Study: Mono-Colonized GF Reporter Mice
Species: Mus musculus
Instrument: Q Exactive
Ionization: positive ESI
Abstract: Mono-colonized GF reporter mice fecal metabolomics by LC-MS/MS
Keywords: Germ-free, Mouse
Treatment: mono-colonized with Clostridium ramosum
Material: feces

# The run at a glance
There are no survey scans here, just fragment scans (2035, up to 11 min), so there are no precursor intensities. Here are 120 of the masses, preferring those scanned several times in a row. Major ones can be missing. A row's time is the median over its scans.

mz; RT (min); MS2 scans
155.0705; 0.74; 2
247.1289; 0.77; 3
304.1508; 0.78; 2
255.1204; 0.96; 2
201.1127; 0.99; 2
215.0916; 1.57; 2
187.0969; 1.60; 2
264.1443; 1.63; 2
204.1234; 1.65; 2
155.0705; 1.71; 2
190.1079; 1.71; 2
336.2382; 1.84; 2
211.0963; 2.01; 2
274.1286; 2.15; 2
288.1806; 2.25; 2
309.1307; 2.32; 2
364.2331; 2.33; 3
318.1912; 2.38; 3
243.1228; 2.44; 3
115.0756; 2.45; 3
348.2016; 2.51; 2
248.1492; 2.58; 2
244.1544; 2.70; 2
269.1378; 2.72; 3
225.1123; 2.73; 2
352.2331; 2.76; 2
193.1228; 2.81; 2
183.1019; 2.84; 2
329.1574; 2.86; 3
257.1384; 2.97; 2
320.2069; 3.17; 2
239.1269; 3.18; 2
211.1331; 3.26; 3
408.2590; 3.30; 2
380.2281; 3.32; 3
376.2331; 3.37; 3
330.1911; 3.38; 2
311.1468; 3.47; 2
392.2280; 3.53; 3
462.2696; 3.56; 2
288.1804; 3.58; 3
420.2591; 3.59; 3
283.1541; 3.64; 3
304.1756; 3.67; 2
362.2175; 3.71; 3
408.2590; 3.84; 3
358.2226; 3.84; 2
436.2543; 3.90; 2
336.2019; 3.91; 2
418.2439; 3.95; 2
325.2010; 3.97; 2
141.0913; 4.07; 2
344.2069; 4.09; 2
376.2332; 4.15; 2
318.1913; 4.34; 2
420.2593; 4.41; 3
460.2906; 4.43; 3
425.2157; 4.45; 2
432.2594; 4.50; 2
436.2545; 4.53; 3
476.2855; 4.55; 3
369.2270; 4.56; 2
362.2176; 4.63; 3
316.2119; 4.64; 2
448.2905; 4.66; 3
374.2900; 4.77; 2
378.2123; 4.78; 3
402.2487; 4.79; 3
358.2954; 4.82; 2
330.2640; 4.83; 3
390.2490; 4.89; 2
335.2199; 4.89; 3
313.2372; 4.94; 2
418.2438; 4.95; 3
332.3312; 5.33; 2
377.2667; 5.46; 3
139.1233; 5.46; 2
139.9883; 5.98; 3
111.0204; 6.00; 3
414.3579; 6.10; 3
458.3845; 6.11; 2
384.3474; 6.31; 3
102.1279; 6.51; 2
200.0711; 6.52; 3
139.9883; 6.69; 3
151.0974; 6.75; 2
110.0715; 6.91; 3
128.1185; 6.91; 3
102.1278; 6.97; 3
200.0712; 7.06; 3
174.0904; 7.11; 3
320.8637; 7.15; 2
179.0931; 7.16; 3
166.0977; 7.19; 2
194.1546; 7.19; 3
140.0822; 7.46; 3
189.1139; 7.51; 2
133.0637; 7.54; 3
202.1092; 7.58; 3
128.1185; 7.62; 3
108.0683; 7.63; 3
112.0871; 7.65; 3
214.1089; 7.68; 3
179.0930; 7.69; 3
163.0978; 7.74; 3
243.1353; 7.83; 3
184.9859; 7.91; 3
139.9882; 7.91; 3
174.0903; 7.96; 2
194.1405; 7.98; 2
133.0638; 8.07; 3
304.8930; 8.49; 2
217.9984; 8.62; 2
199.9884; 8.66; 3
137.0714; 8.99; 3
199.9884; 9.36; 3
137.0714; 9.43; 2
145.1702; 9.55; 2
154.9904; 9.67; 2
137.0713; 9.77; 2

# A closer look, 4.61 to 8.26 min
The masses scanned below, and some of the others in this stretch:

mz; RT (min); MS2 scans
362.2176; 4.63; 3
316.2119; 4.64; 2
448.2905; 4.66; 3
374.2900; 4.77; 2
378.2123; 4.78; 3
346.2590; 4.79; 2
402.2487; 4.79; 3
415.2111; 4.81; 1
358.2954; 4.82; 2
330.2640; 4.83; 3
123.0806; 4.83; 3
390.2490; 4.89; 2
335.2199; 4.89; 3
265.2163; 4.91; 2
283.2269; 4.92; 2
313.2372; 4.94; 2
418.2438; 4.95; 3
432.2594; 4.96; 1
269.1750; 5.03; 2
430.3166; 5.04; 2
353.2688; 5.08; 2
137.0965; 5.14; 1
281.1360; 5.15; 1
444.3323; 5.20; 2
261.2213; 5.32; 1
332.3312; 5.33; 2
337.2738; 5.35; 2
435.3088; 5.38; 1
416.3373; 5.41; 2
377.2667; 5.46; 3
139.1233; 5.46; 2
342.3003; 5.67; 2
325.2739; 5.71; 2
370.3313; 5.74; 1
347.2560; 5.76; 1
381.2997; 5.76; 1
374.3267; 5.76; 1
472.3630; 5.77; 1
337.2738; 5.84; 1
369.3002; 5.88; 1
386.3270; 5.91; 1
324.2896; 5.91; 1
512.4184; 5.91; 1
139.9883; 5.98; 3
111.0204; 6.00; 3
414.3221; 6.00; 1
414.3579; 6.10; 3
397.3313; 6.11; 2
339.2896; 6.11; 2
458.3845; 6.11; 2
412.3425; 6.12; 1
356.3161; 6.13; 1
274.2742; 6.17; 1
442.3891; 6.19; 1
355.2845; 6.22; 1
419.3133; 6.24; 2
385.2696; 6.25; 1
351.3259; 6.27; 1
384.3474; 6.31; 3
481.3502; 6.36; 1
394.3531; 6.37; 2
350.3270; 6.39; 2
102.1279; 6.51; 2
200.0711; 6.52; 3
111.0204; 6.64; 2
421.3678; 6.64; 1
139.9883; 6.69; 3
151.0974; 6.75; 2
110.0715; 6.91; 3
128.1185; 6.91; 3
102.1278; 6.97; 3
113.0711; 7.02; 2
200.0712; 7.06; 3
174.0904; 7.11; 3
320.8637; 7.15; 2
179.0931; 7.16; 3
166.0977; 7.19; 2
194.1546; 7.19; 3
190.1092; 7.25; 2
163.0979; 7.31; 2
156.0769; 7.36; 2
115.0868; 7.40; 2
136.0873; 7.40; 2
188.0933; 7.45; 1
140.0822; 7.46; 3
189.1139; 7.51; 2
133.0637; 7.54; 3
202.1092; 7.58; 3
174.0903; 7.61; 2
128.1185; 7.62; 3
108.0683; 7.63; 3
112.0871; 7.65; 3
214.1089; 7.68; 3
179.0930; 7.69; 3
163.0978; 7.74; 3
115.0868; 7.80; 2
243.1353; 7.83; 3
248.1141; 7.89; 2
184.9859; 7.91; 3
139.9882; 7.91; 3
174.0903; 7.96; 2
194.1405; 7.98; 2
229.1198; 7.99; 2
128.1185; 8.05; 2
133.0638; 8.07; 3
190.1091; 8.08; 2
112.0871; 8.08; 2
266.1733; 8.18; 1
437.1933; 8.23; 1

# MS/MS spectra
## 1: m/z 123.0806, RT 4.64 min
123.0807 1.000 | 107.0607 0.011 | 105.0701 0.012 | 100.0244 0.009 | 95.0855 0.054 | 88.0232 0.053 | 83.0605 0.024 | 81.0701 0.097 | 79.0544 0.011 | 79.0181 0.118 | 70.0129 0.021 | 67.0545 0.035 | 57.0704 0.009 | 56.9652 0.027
Likely formula C8H10O ([M+H]+, ion C8H11O+).
Fragment ions: 105.0701: C8H9+; 95.0855: C7H11+; 81.0701: C6H9+; 79.0544: C6H7+; 79.0181: C5H3O+; 67.0545: C5H7+; 57.0704: C4H9+

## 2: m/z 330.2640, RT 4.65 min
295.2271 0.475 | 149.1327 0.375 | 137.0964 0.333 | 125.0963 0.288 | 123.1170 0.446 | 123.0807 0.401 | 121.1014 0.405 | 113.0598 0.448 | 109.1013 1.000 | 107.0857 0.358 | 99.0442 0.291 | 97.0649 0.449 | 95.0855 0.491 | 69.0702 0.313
Composition C18H36NO4+; not identified further.
Fragment ions: 295.2271: C18H31O3+; 149.1327: C11H17+; 125.0963: C8H13O+; 123.1170: C9H15+; 113.0598: C6H9O2+; 109.1013: C8H13+; 107.0857: C8H11+; 99.0442: C5H7O2+; 97.0649: C6H9O+; 95.0855: C7H11+; 69.0702: C5H9+

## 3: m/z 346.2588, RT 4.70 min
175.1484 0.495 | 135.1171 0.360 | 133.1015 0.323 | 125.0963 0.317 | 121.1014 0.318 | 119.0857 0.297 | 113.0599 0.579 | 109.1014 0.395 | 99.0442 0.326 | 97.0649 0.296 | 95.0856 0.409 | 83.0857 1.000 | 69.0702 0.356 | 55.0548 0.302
Composition C18H36NO5+; not identified further.
Fragment ions: 175.1484: C13H19+; 135.1171: C10H15+; 133.1015: C10H13+; 125.0963: C8H13O+; 119.0857: C9H11+; 113.0599: C6H9O2+; 109.1014: C8H13+; 99.0442: C5H7O2+; 97.0649: C6H9O+; 95.0856: C7H11+; 83.0857: C6H11+; 69.0702: C5H9+; 55.0548: C4H7+

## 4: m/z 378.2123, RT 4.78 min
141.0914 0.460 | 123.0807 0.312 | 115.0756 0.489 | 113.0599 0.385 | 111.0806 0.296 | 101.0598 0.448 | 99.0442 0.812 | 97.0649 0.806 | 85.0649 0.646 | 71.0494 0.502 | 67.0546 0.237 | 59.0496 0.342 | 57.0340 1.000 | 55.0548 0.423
Composition C17H32NO8+; not identified further.
Fragment ions: 141.0914: C8H13O2+; 115.0756: C6H11O2+; 113.0599: C6H9O2+; 111.0806: C7H11O+; 101.0598: C5H9O2+; 99.0442: C5H7O2+; 97.0649: C6H9O+; 85.0649: C5H9O+; 71.0494: C4H7O+; 67.0546: C5H7+; 59.0496: C3H7O+; 57.0340: C3H5O+; 55.0548: C4H7+
Candidates for C17H28O8 [M+NH4]+, with the chance of each: 0.23 C(OCC(COCC1CO1)(COCC1CO1)COCC1CO1)C1CO1; 0.77 other

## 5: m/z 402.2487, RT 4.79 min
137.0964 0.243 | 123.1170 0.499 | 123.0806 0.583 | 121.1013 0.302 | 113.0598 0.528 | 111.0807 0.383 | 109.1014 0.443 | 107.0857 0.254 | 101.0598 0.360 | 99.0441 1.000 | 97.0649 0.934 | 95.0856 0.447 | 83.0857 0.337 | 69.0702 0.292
Best ion formula, uncertain: C20H36NO7+.
Fragment ions: 123.1170: C9H15+; 113.0598: C6H9O2+; 111.0807: C7H11O+; 109.1014: C8H13+; 107.0857: C8H11+; 101.0598: C5H9O2+; 99.0441: C5H7O2+; 97.0649: C6H9O+; 95.0856: C7H11+; 83.0857: C6H11+; 69.0702: C5H9+

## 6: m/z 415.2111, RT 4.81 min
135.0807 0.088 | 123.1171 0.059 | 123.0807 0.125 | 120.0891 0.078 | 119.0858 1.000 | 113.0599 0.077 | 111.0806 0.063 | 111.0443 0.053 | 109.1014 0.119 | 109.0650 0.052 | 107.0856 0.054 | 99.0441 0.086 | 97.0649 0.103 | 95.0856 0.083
Likely formula C24H30O6 ([M+H]+, ion C24H31O6+). A better scan would help confirm this.
Fragment ions: 135.0807: C9H11O+; 123.1171: C9H15+; 119.0858: C9H11+; 113.0599: C6H9O2+; 111.0806: C7H11O+; 111.0443: C6H7O2+; 109.1014: C8H13+; 109.0650: C7H9O+; 107.0856: C8H11+; 99.0441: C5H7O2+; 97.0649: C6H9O+; 95.0856: C7H11+

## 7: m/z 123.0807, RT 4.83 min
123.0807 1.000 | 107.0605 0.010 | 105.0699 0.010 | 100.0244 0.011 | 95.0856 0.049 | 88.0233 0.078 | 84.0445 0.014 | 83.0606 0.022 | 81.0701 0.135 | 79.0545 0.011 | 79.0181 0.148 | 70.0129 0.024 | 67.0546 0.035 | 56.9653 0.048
Likely formula C8H10O ([M+H]+, ion C8H11O+).
Fragment ions: 105.0699: C8H9+; 95.0856: C7H11+; 81.0701: C6H9+; 79.0545: C6H7+; 79.0181: C5H3O+; 67.0546: C5H7+

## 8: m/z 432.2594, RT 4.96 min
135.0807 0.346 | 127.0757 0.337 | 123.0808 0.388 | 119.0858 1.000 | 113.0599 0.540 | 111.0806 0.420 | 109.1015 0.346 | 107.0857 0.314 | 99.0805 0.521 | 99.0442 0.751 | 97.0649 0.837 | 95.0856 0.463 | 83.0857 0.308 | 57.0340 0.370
Best ion formula, uncertain: C21H38NO8+.
Fragment ions: 135.0807: C9H11O+; 127.0757: C7H11O2+; 119.0858: C9H11+; 113.0599: C6H9O2+; 111.0806: C7H11O+; 109.1015: C8H13+; 107.0857: C8H11+; 99.0805: C6H11O+; 99.0442: C5H7O2+; 97.0649: C6H9O+; 95.0856: C7H11+; 83.0857: C6H11+; 57.0340: C3H5O+

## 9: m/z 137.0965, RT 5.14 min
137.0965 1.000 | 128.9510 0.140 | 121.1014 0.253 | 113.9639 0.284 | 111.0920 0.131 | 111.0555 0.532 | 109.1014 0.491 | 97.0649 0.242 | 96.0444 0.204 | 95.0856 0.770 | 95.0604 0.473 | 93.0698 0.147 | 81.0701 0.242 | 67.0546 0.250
Best ion formula, uncertain: C9H13O+. Another ion of the same compound would help confirm this.

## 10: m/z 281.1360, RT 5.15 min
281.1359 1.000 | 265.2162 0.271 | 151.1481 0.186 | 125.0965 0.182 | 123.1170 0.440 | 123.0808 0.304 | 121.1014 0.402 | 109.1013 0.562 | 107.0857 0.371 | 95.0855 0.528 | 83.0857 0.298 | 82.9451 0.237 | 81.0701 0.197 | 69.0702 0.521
Low-mass fragments fit 151.1481 C11H19+, 125.0965 C8H13O+, 123.1170 C9H15+, 109.1013 C8H13+, 107.0857 C8H11+, 95.0855 C7H11+, 83.0857 C6H11+, 81.0701 C6H9+, 69.0702 C5H9+. Formula: undetermined. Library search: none.

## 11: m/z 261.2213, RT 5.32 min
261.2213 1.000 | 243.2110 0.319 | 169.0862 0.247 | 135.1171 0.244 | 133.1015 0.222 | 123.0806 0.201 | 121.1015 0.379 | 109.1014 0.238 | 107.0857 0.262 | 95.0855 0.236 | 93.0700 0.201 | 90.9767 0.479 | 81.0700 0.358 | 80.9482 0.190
Composition C18H29O+; not identified further.
Fragment ions: 261.2213: precursor; 243.2110: C18H27+; 135.1171: C10H15+; 133.1015: C10H13+; 109.1014: C8H13+; 107.0857: C8H11+; 95.0855: C7H11+; 93.0700: C7H9+; 81.0700: C6H9+

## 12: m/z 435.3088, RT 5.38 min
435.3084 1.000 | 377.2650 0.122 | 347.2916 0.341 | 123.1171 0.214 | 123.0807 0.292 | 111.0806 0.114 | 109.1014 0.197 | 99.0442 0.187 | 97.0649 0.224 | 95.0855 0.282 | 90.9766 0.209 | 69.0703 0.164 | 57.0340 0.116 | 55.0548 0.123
Low-mass fragments fit 123.1171 C9H15+, 111.0806 C7H11O+, 109.1014 C8H13+, 99.0442 C5H7O2+, 97.0649 C6H9O+, 95.0855 C7H11+, 69.0703 C5H9+, 57.0340 C3H5O+. Tentative formulas, best first: C24H44NaO5+, score 0.22. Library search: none.

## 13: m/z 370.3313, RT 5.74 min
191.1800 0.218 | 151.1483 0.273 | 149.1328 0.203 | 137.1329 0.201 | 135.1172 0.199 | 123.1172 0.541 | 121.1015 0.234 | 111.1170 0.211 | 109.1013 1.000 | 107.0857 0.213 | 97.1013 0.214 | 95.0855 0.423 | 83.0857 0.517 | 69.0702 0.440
Composition C22H44NO3+; not identified further.
Fragment ions: 191.1800: C14H23+; 151.1483: C11H19+; 149.1328: C11H17+; 137.1329: C10H17+; 135.1172: C10H15+; 123.1172: C9H15+; 111.1170: C8H15+; 109.1013: C8H13+; 107.0857: C8H11+; 97.1013: C7H13+; 95.0855: C7H11+; 83.0857: C6H11+; 69.0702: C5H9+

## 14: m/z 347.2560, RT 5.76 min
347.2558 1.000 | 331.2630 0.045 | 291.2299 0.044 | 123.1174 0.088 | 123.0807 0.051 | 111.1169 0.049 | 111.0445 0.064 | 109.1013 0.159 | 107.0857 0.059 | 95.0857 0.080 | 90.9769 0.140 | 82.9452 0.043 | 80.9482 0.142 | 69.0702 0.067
Likely formula C20H36O3 ([M+Na]+, ion C20H36NaO3+). Another ion of the same compound would help confirm this.
Fragment ions: 347.2558: precursor; 291.2299: C17H32NaO2+; 123.1174: C9H15+; 111.1169: C8H15+; 111.0445: C6H7O2+; 109.1013: C8H13+; 107.0857: C8H11+; 95.0857: C7H11+; 69.0702: C5H9+

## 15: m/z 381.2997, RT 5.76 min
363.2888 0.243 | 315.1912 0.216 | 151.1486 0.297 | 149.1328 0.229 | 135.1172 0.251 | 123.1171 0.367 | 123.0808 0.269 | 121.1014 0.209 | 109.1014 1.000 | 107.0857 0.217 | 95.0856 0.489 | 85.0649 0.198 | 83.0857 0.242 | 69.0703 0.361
Composition C23H41O4+; not identified further.
Fragment ions: 151.1486: C11H19+; 149.1328: C11H17+; 135.1172: C10H15+; 123.1171: C9H15+; 109.1014: C8H13+; 107.0857: C8H11+; 95.0856: C7H11+; 85.0649: C5H9O+; 83.0857: C6H11+; 69.0703: C5H9+

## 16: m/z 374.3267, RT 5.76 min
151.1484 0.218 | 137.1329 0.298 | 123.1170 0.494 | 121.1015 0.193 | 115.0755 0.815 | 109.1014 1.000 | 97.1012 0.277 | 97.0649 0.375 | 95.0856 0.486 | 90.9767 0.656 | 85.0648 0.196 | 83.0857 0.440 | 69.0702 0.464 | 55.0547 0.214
Likely formula C21H40O4 ([M+NH4]+, ion C21H44NO4+).
Fragment ions: 151.1484: C11H19+; 137.1329: C10H17+; 123.1170: C9H15+; 115.0755: C6H11O2+; 109.1014: C8H13+; 97.1012: C7H13+; 97.0649: C6H9O+; 95.0856: C7H11+; 85.0648: C5H9O+; 83.0857: C6H11+; 69.0702: C5H9+; 55.0547: C4H7+

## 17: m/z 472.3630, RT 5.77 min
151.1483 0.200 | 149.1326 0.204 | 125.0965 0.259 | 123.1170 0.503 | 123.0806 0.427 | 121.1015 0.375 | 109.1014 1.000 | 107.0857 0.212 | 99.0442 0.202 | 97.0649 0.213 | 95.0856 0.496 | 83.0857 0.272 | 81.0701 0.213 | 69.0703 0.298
Likely formula C26H46O6 ([M+NH4]+, ion C26H50NO6+).
Fragment ions: 151.1483: C11H19+; 149.1326: C11H17+; 125.0965: C8H13O+; 123.1170: C9H15+; 109.1014: C8H13+; 107.0857: C8H11+; 99.0442: C5H7O2+; 97.0649: C6H9O+; 95.0856: C7H11+; 83.0857: C6H11+; 81.0701: C6H9+; 69.0703: C5H9+

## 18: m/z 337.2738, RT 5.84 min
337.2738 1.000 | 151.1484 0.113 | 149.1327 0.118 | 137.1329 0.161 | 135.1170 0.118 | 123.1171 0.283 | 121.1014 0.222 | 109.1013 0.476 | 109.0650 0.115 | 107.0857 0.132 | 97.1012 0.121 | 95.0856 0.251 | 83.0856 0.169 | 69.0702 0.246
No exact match. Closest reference: FA 18:3;O ([M+H]+ 295.2268), shifted by +42.0470 (+C3H6). Formula C21H36O3, [M+H]+. The formula is firmer than the structure.
Fragment ions: 337.2738: precursor; 151.1484: C11H19+; 149.1327: C11H17+; 137.1329: C10H17+; 135.1170: C10H15+; 123.1171: C9H15+; 109.1013: C8H13+; 109.0650: C7H9O+; 107.0857: C8H11+; 97.1012: C7H13+; 95.0856: C7H11+; 83.0856: C6H11+; 69.0702: C5H9+

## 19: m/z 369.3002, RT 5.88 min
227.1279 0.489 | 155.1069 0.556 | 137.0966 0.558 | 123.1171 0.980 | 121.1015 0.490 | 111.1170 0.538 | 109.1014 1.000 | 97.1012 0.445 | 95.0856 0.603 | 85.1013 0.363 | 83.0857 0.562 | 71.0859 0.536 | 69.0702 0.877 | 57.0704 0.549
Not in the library, but it fragments like FA 18:2 offset by +88.0524 = +C4H8O2. Ion C22H41O4+, neutral C22H40O4. The scaffold is a hypothesis.
Fragment ions: 155.1069: C9H15O2+; 123.1171: C9H15+; 111.1170: C8H15+; 109.1014: C8H13+; 97.1012: C7H13+; 95.0856: C7H11+; 85.1013: C6H13+; 83.0857: C6H11+; 71.0859: C5H11+; 69.0702: C5H9+; 57.0704: C4H9+

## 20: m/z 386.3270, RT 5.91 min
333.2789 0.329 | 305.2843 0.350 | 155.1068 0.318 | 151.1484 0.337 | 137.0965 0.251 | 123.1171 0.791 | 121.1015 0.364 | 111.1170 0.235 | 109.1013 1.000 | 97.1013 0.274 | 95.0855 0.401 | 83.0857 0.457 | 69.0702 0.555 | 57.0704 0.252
Composition C22H44NO4+; not identified further.
Fragment ions: 333.2789: C22H37O2+; 305.2843: C21H37O+; 155.1068: C9H15O2+; 151.1484: C11H19+; 123.1171: C9H15+; 111.1170: C8H15+; 109.1013: C8H13+; 97.1013: C7H13+; 95.0855: C7H11+; 83.0857: C6H11+; 69.0702: C5H9+; 57.0704: C4H9+

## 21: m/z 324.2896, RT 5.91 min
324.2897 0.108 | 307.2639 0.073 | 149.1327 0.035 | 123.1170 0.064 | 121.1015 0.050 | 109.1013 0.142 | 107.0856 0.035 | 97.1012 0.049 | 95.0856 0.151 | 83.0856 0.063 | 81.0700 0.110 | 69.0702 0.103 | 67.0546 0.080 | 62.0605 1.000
Lipid NAE 18:2 (C20H37NO2, [M+H]+); chains and positions are not fixed.
Fragment ions: 324.2897: precursor; 307.2639: C20H35O2+; 123.1170: C9H15+; 109.1013: C8H13+; 97.1012: C7H13+; 95.0856: C7H11+; 83.0856: C6H11+; 81.0700: C6H9+; 69.0702: C5H9+; 67.0546: C5H7+; 62.0605: C2H8NO+

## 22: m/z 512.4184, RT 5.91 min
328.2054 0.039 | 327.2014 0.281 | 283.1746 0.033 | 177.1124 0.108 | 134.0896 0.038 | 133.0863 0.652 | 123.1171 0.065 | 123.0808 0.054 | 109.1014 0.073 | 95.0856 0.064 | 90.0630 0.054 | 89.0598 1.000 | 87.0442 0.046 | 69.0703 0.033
Low-mass fragments fit 133.0863 C6H13O3+, 123.1171 C9H15+, 109.1014 C8H13+, 95.0856 C7H11+, 89.0598 C4H9O2+. Formula: undetermined. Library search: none.

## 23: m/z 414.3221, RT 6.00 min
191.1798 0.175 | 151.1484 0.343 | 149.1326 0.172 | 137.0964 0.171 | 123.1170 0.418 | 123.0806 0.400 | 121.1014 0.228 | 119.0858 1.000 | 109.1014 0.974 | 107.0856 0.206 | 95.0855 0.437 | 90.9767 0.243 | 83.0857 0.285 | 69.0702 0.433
Likely formula C23H40O5 ([M+NH4]+, ion C23H44NO5+).
Fragment ions: 191.1798: C14H23+; 151.1484: C11H19+; 149.1326: C11H17+; 123.1170: C9H15+; 119.0858: C9H11+; 109.1014: C8H13+; 107.0856: C8H11+; 95.0855: C7H11+; 83.0857: C6H11+; 69.0702: C5H9+

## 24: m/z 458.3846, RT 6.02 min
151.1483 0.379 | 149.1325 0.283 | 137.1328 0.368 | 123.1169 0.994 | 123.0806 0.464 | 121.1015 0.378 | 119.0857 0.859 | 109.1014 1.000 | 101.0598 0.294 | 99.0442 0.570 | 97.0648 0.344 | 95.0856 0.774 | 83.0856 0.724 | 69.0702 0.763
Best ion formula, uncertain: C26H52NO5+.
Fragment ions: 151.1483: C11H19+; 149.1325: C11H17+; 137.1328: C10H17+; 123.1169: C9H15+; 119.0857: C9H11+; 109.1014: C8H13+; 101.0598: C5H9O2+; 99.0442: C5H7O2+; 97.0648: C6H9O+; 95.0856: C7H11+; 83.0856: C6H11+; 69.0702: C5H9+

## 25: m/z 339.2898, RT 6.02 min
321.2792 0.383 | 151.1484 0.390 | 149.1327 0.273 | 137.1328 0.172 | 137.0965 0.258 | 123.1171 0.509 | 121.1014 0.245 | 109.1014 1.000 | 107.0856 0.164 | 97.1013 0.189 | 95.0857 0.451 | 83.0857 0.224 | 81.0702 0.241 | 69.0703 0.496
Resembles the [M+H]+ spectrum of FA 18:2;O (m/z 297.2424); the precursor differs by +C3H6. Ion C21H39O3+, neutral C21H38O3. The scaffold is a hypothesis.
Fragment ions: 321.2792: C21H37O2+; 151.1484: C11H19+; 149.1327: C11H17+; 137.1328: C10H17+; 123.1171: C9H15+; 109.1014: C8H13+; 107.0856: C8H11+; 97.1013: C7H13+; 95.0857: C7H11+; 83.0857: C6H11+; 81.0702: C6H9+; 69.0703: C5H9+

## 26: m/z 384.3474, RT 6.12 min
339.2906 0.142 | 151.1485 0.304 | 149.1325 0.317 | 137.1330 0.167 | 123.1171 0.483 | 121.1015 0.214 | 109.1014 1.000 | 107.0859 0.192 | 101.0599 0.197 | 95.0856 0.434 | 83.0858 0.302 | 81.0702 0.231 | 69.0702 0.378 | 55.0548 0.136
Likely formula C23H42O3 ([M+NH4]+, ion C23H46NO3+).
Fragment ions: 339.2906: C21H39O3+; 151.1485: C11H19+; 149.1325: C11H17+; 137.1330: C10H17+; 123.1171: C9H15+; 109.1014: C8H13+; 107.0859: C8H11+; 101.0599: C5H9O2+; 95.0856: C7H11+; 83.0858: C6H11+; 81.0702: C6H9+; 69.0702: C5H9+; 55.0548: C4H7+

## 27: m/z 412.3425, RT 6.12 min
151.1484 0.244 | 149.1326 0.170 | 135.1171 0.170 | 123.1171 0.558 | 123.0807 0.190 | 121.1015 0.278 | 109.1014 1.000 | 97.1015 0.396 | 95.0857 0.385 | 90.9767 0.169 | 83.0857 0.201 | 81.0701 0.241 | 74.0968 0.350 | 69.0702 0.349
Composition C24H46NO4+; not identified further. Likely class: Prenol lipids.
Fragment ions: 151.1484: C11H19+; 149.1326: C11H17+; 135.1171: C10H15+; 123.1171: C9H15+; 109.1014: C8H13+; 97.1015: C7H13+; 95.0857: C7H11+; 83.0857: C6H11+; 81.0701: C6H9+; 69.0702: C5H9+

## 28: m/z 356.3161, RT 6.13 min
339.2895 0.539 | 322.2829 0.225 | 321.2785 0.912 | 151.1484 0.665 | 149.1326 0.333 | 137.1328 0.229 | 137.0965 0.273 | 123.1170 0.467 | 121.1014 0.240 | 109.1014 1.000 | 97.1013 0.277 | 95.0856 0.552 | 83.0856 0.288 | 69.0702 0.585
Comes out with scan 25, and the two masses fit one molecule, C21H38O3, as [M+H]+ there and [M+NH4]+ here. So this ion is probably C21H42NO3+.
Fragment ions: 339.2895: C21H39O3+; 321.2785: C21H37O2+; 151.1484: C11H19+; 149.1326: C11H17+; 137.1328: C10H17+; 123.1170: C9H15+; 109.1014: C8H13+; 97.1013: C7H13+; 95.0856: C7H11+; 83.0856: C6H11+; 69.0702: C5H9+

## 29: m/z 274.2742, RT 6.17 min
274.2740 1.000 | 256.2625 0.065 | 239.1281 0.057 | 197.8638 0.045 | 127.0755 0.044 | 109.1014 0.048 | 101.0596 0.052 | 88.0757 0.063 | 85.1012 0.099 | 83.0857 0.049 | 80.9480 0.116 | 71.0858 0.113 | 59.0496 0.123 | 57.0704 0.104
Composition C16H36NO2+; not identified further.
Fragment ions: 274.2740: precursor; 109.1014: C8H13+; 101.0596: C5H9O2+; 88.0757: C4H10NO+; 85.1012: C6H13+; 83.0857: C6H11+; 71.0858: C5H11+; 59.0496: C3H7O+; 57.0704: C4H9+
Candidates for C16H32O2 [M+NH4]+, with the chance of each: 0.17 Palmitic acid, CCCCCCCCCCCCCCCC(=O)O; 0.83 other

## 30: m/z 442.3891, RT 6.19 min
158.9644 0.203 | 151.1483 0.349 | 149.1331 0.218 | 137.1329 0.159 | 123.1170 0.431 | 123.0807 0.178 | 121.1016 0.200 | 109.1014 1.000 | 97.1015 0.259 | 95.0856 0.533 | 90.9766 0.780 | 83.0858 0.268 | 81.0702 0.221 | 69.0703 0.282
Likely formula C26H48O4 ([M+NH4]+, ion C26H52NO4+).
Fragment ions: 151.1483: C11H19+; 149.1331: C11H17+; 137.1329: C10H17+; 123.1170: C9H15+; 109.1014: C8H13+; 97.1015: C7H13+; 95.0856: C7H11+; 83.0858: C6H11+; 81.0702: C6H9+; 69.0703: C5H9+

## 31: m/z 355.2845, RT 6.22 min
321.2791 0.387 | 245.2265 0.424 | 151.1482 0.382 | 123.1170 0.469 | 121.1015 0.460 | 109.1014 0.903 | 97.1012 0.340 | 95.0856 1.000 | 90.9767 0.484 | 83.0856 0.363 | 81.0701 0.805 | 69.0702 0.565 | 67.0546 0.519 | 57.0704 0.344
Likely formula C21H38O4 ([M+H]+, ion C21H39O4+). Likely class: Fatty Acyls.
Fragment ions: 245.2265: C18H29+; 151.1482: C11H19+; 123.1170: C9H15+; 109.1014: C8H13+; 97.1012: C7H13+; 95.0856: C7H11+; 83.0856: C6H11+; 81.0701: C6H9+; 69.0702: C5H9+; 67.0546: C5H7+; 57.0704: C4H9+

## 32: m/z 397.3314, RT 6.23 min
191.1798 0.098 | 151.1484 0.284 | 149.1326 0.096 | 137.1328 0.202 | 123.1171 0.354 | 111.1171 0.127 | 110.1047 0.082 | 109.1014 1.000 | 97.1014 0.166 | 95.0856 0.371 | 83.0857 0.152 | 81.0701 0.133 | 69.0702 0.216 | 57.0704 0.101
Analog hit: FA 22:1 | [M+H]+ | delta +58.0055 | +C2H2O2. Ion C24H45O4+, neutral C24H44O4. The formula is firmer than the structure.
Fragment ions: 191.1798: C14H23+; 151.1484: C11H19+; 149.1326: C11H17+; 137.1328: C10H17+; 123.1171: C9H15+; 111.1171: C8H15+; 109.1014: C8H13+; 97.1014: C7H13+; 95.0856: C7H11+; 83.0857: C6H11+; 81.0701: C6H9+; 69.0702: C5H9+; 57.0704: C4H9+

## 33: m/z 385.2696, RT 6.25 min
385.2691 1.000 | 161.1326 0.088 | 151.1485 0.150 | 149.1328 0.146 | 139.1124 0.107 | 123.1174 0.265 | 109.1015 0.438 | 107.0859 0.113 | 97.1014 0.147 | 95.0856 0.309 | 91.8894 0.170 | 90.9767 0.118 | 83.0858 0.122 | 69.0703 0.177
Low-mass fragments fit 161.1326 C12H17+, 151.1485 C11H19+, 149.1328 C11H17+, 139.1124 C9H15O+, 123.1174 C9H15+, 109.1015 C8H13+, 107.0859 C8H11+, 97.1014 C7H13+, 95.0856 C7H11+, 83.0858 C6H11+, 69.0703 C5H9+. Formula: undetermined. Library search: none.

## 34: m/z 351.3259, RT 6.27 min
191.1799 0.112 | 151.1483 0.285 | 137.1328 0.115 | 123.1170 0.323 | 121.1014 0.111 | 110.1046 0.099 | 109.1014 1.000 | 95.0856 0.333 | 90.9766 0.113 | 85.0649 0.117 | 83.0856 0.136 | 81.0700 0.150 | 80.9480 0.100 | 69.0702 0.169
Likely formula C23H42O2 ([M+H]+, ion C23H43O2+).
Fragment ions: 191.1799: C14H23+; 151.1483: C11H19+; 137.1328: C10H17+; 123.1170: C9H15+; 109.1014: C8H13+; 95.0856: C7H11+; 85.0649: C5H9O+; 83.0856: C6H11+; 81.0700: C6H9+; 69.0702: C5H9+

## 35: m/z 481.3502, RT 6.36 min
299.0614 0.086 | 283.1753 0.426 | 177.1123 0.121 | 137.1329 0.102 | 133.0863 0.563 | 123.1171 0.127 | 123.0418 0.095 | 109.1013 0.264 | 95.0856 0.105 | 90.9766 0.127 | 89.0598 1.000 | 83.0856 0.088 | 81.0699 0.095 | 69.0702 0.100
Low-mass fragments fit 137.1329 C10H17+, 133.0863 C6H13O3+, 123.1171 C9H15+, 109.1013 C8H13+, 95.0856 C7H11+, 89.0598 C4H9O2+, 83.0856 C6H11+, 81.0699 C6H9+, 69.0702 C5H9+. Formula: undetermined. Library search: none.

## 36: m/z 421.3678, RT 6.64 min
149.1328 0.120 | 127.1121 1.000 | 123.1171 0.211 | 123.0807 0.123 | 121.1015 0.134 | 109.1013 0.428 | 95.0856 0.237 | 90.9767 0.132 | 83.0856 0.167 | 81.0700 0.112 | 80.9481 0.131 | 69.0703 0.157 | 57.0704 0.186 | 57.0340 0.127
Likely formula C27H48O3 ([M+H]+, ion C27H49O3+).
Fragment ions: 149.1328: C11H17+; 127.1121: C8H15O+; 123.1171: C9H15+; 109.1013: C8H13+; 95.0856: C7H11+; 83.0856: C6H11+; 81.0700: C6H9+; 69.0703: C5H9+; 57.0704: C4H9+; 57.0340: C3H5O+
Candidates for C27H48O3 [M+H]+, with the chance of each: 0.28 Cholestane-3,5,6-triol, CC(C)CCCC(C)C1CCC2C3CC(O)C4(O)CC(O)CCC4(C)C3CCC12C; 0.06 CC(C)C(O)CCC(C)C1CCC2C3CCC4CC(O)(O)CCC4(C)C3CCC12C; 0.05 CC(CCCC(C)C(O)(O)O)C1CCC2C3CCC4CCCCC4(C)C3CCC12C; 0.03 CC(C)CCCC(C)C1CCC2C3CCC4(OO)CC(O)CCC4(C)C3CCC12C; 0.58 other

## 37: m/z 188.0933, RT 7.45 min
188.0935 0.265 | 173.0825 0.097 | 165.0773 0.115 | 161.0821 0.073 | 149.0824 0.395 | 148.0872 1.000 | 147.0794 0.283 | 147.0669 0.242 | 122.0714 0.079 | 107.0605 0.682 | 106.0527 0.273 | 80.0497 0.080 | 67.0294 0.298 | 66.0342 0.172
Best ion formula, uncertain: C9H10N5+. The call may need more than this one scan.
Fragment ions: 188.0935: precursor; 161.0821: C8H9N4+; 149.0824: C7H9N4+; 148.0872: C8H10N3+; 147.0794: C8H9N3+•; 147.0669: C7H7N4+; 122.0714: C6H8N3+; 107.0605: C6H7N2+; 106.0527: C6H6N2+•; 80.0497: C5H6N+; 67.0294: C3H3N2+; 66.0342: C4H4N+

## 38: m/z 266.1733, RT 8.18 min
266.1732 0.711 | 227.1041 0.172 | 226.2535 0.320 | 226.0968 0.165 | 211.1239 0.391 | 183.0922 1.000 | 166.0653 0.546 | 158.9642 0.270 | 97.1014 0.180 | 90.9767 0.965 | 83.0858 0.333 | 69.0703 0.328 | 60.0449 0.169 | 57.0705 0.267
Composition C13H25NNaO3+; not identified further. Another ion of the same compound would help confirm this. Much of the strong signal is not assigned to this ion.

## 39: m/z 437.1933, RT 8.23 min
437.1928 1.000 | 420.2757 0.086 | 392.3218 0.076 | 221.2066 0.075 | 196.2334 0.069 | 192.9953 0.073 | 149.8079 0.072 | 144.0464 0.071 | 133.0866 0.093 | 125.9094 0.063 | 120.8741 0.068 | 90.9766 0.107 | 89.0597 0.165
Best ion formula, uncertain: C24H30NaO6+. A better scan would help confirm this.

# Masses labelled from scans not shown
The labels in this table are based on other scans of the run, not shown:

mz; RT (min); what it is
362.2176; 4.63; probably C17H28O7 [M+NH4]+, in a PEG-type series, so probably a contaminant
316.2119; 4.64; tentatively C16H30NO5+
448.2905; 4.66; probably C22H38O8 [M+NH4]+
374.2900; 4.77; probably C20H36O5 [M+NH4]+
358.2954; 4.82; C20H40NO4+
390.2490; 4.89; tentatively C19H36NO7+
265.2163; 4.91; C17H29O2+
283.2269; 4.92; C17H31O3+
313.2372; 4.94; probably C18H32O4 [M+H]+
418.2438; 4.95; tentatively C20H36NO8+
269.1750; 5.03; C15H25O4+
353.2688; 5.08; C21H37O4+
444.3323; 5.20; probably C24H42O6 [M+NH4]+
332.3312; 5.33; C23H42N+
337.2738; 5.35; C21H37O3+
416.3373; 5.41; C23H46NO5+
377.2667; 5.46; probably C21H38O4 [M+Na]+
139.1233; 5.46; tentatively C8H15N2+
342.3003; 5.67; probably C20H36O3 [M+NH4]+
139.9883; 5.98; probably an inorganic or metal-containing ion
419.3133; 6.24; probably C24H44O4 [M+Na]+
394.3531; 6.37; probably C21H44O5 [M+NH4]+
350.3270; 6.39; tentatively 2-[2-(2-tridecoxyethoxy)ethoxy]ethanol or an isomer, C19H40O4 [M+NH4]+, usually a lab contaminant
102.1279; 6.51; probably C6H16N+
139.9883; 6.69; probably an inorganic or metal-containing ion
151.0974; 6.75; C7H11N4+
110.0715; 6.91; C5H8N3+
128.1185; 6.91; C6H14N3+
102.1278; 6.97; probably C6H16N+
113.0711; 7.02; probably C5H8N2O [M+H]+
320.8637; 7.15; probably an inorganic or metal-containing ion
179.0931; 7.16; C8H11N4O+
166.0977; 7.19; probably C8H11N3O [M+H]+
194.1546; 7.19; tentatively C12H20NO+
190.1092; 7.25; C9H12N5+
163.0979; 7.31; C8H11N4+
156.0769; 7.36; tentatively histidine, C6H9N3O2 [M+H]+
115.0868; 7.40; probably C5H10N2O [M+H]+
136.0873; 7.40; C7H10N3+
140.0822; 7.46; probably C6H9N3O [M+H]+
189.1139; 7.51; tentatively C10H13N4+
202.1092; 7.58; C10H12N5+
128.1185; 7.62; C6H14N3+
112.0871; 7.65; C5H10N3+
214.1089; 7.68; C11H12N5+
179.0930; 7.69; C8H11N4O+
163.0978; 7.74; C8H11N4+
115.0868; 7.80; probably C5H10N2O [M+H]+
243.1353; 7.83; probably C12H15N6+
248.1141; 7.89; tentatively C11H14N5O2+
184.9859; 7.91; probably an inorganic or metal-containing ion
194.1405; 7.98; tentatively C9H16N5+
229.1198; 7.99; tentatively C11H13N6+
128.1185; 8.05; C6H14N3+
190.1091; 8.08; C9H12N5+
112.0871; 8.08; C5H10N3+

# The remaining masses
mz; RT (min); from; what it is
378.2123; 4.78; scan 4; C17H32NO8+
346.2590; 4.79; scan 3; C18H36NO5+
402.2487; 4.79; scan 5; tentatively C20H36NO7+
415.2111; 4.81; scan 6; probably C24H30O6 [M+H]+
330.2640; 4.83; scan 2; C18H36NO4+
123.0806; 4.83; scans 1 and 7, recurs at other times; probably C8H10O [M+H]+ (perhaps background, or a peak's tail)
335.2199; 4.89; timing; probably [M+Na]+ of the molecule that gives 313.2372 (C18H32O4)
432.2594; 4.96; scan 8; tentatively C21H38NO8+
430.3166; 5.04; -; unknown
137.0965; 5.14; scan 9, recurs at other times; tentatively C9H13O+ (perhaps background, or a peak's tail)
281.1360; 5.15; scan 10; unknown
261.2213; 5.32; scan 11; C18H29O+
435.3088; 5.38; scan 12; unknown
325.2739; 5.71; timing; probably [M+H]+ of the molecule that gives 347.2560 (C20H36O3)
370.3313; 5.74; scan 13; C22H44NO3+
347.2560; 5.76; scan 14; probably C20H36O3 [M+Na]+
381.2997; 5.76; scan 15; C23H41O4+
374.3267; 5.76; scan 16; probably C21H40O4 [M+NH4]+
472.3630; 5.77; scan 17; probably C26H46O6 [M+NH4]+
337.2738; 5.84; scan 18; probably C21H36O3 [M+H]+
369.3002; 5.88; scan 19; C22H41O4+
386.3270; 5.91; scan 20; C22H44NO4+
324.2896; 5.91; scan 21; NAE 18:2, C20H37NO2 [M+H]+
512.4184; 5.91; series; likely a PEG-type polymer or detergent, in a series 44.026 Da apart in neutral mass
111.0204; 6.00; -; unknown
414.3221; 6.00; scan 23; probably C23H40O5 [M+NH4]+
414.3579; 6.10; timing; probably [M+NH4]+ of the molecule that gives 397.3313 (C24H44O4)
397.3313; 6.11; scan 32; probably C24H44O4 [M+H]+
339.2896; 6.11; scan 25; probably C21H38O3 [M+H]+
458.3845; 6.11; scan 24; tentatively C26H52NO5+
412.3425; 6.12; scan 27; C24H46NO4+
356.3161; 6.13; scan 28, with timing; probably [M+NH4]+ of the molecule that gives 339.2896 (C21H38O3)
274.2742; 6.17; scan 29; C16H36NO2+
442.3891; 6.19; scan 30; probably C26H48O4 [M+NH4]+
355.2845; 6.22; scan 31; probably C21H38O4 [M+H]+
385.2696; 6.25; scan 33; unknown
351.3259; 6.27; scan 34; probably C23H42O2 [M+H]+
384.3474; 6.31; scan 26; probably C23H42O3 [M+NH4]+
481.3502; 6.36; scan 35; unknown
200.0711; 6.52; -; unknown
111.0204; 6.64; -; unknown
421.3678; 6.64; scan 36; probably C27H48O3 [M+H]+
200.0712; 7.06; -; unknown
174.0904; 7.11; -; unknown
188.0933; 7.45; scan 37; tentatively C9H10N5+
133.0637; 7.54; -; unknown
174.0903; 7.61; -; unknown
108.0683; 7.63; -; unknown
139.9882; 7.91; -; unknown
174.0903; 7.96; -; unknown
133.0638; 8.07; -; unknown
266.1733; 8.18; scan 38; probably C13H25NNaO3+ (the spectrum may be mixed)
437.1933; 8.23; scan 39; tentatively C24H30NaO6+

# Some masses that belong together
- At 4.94 min, 2 masses probably come from one molecule, C18H32O4: 313.2372 [M+H]+ and 335.2199 [M+Na]+.
- At 5.76 min, 2 masses probably come from one molecule, C20H36O3: 347.2560 [M+Na]+ and 325.2739 [M+H]+.
- At 6.11 min, 2 masses probably come from one molecule, C24H44O4: 397.3313 [M+H]+ and 414.3579 [M+NH4]+.
- At 6.11 min, 2 masses probably come from one molecule, C21H38O3: 339.2896 [M+H]+ and 356.3161 [M+NH4]+.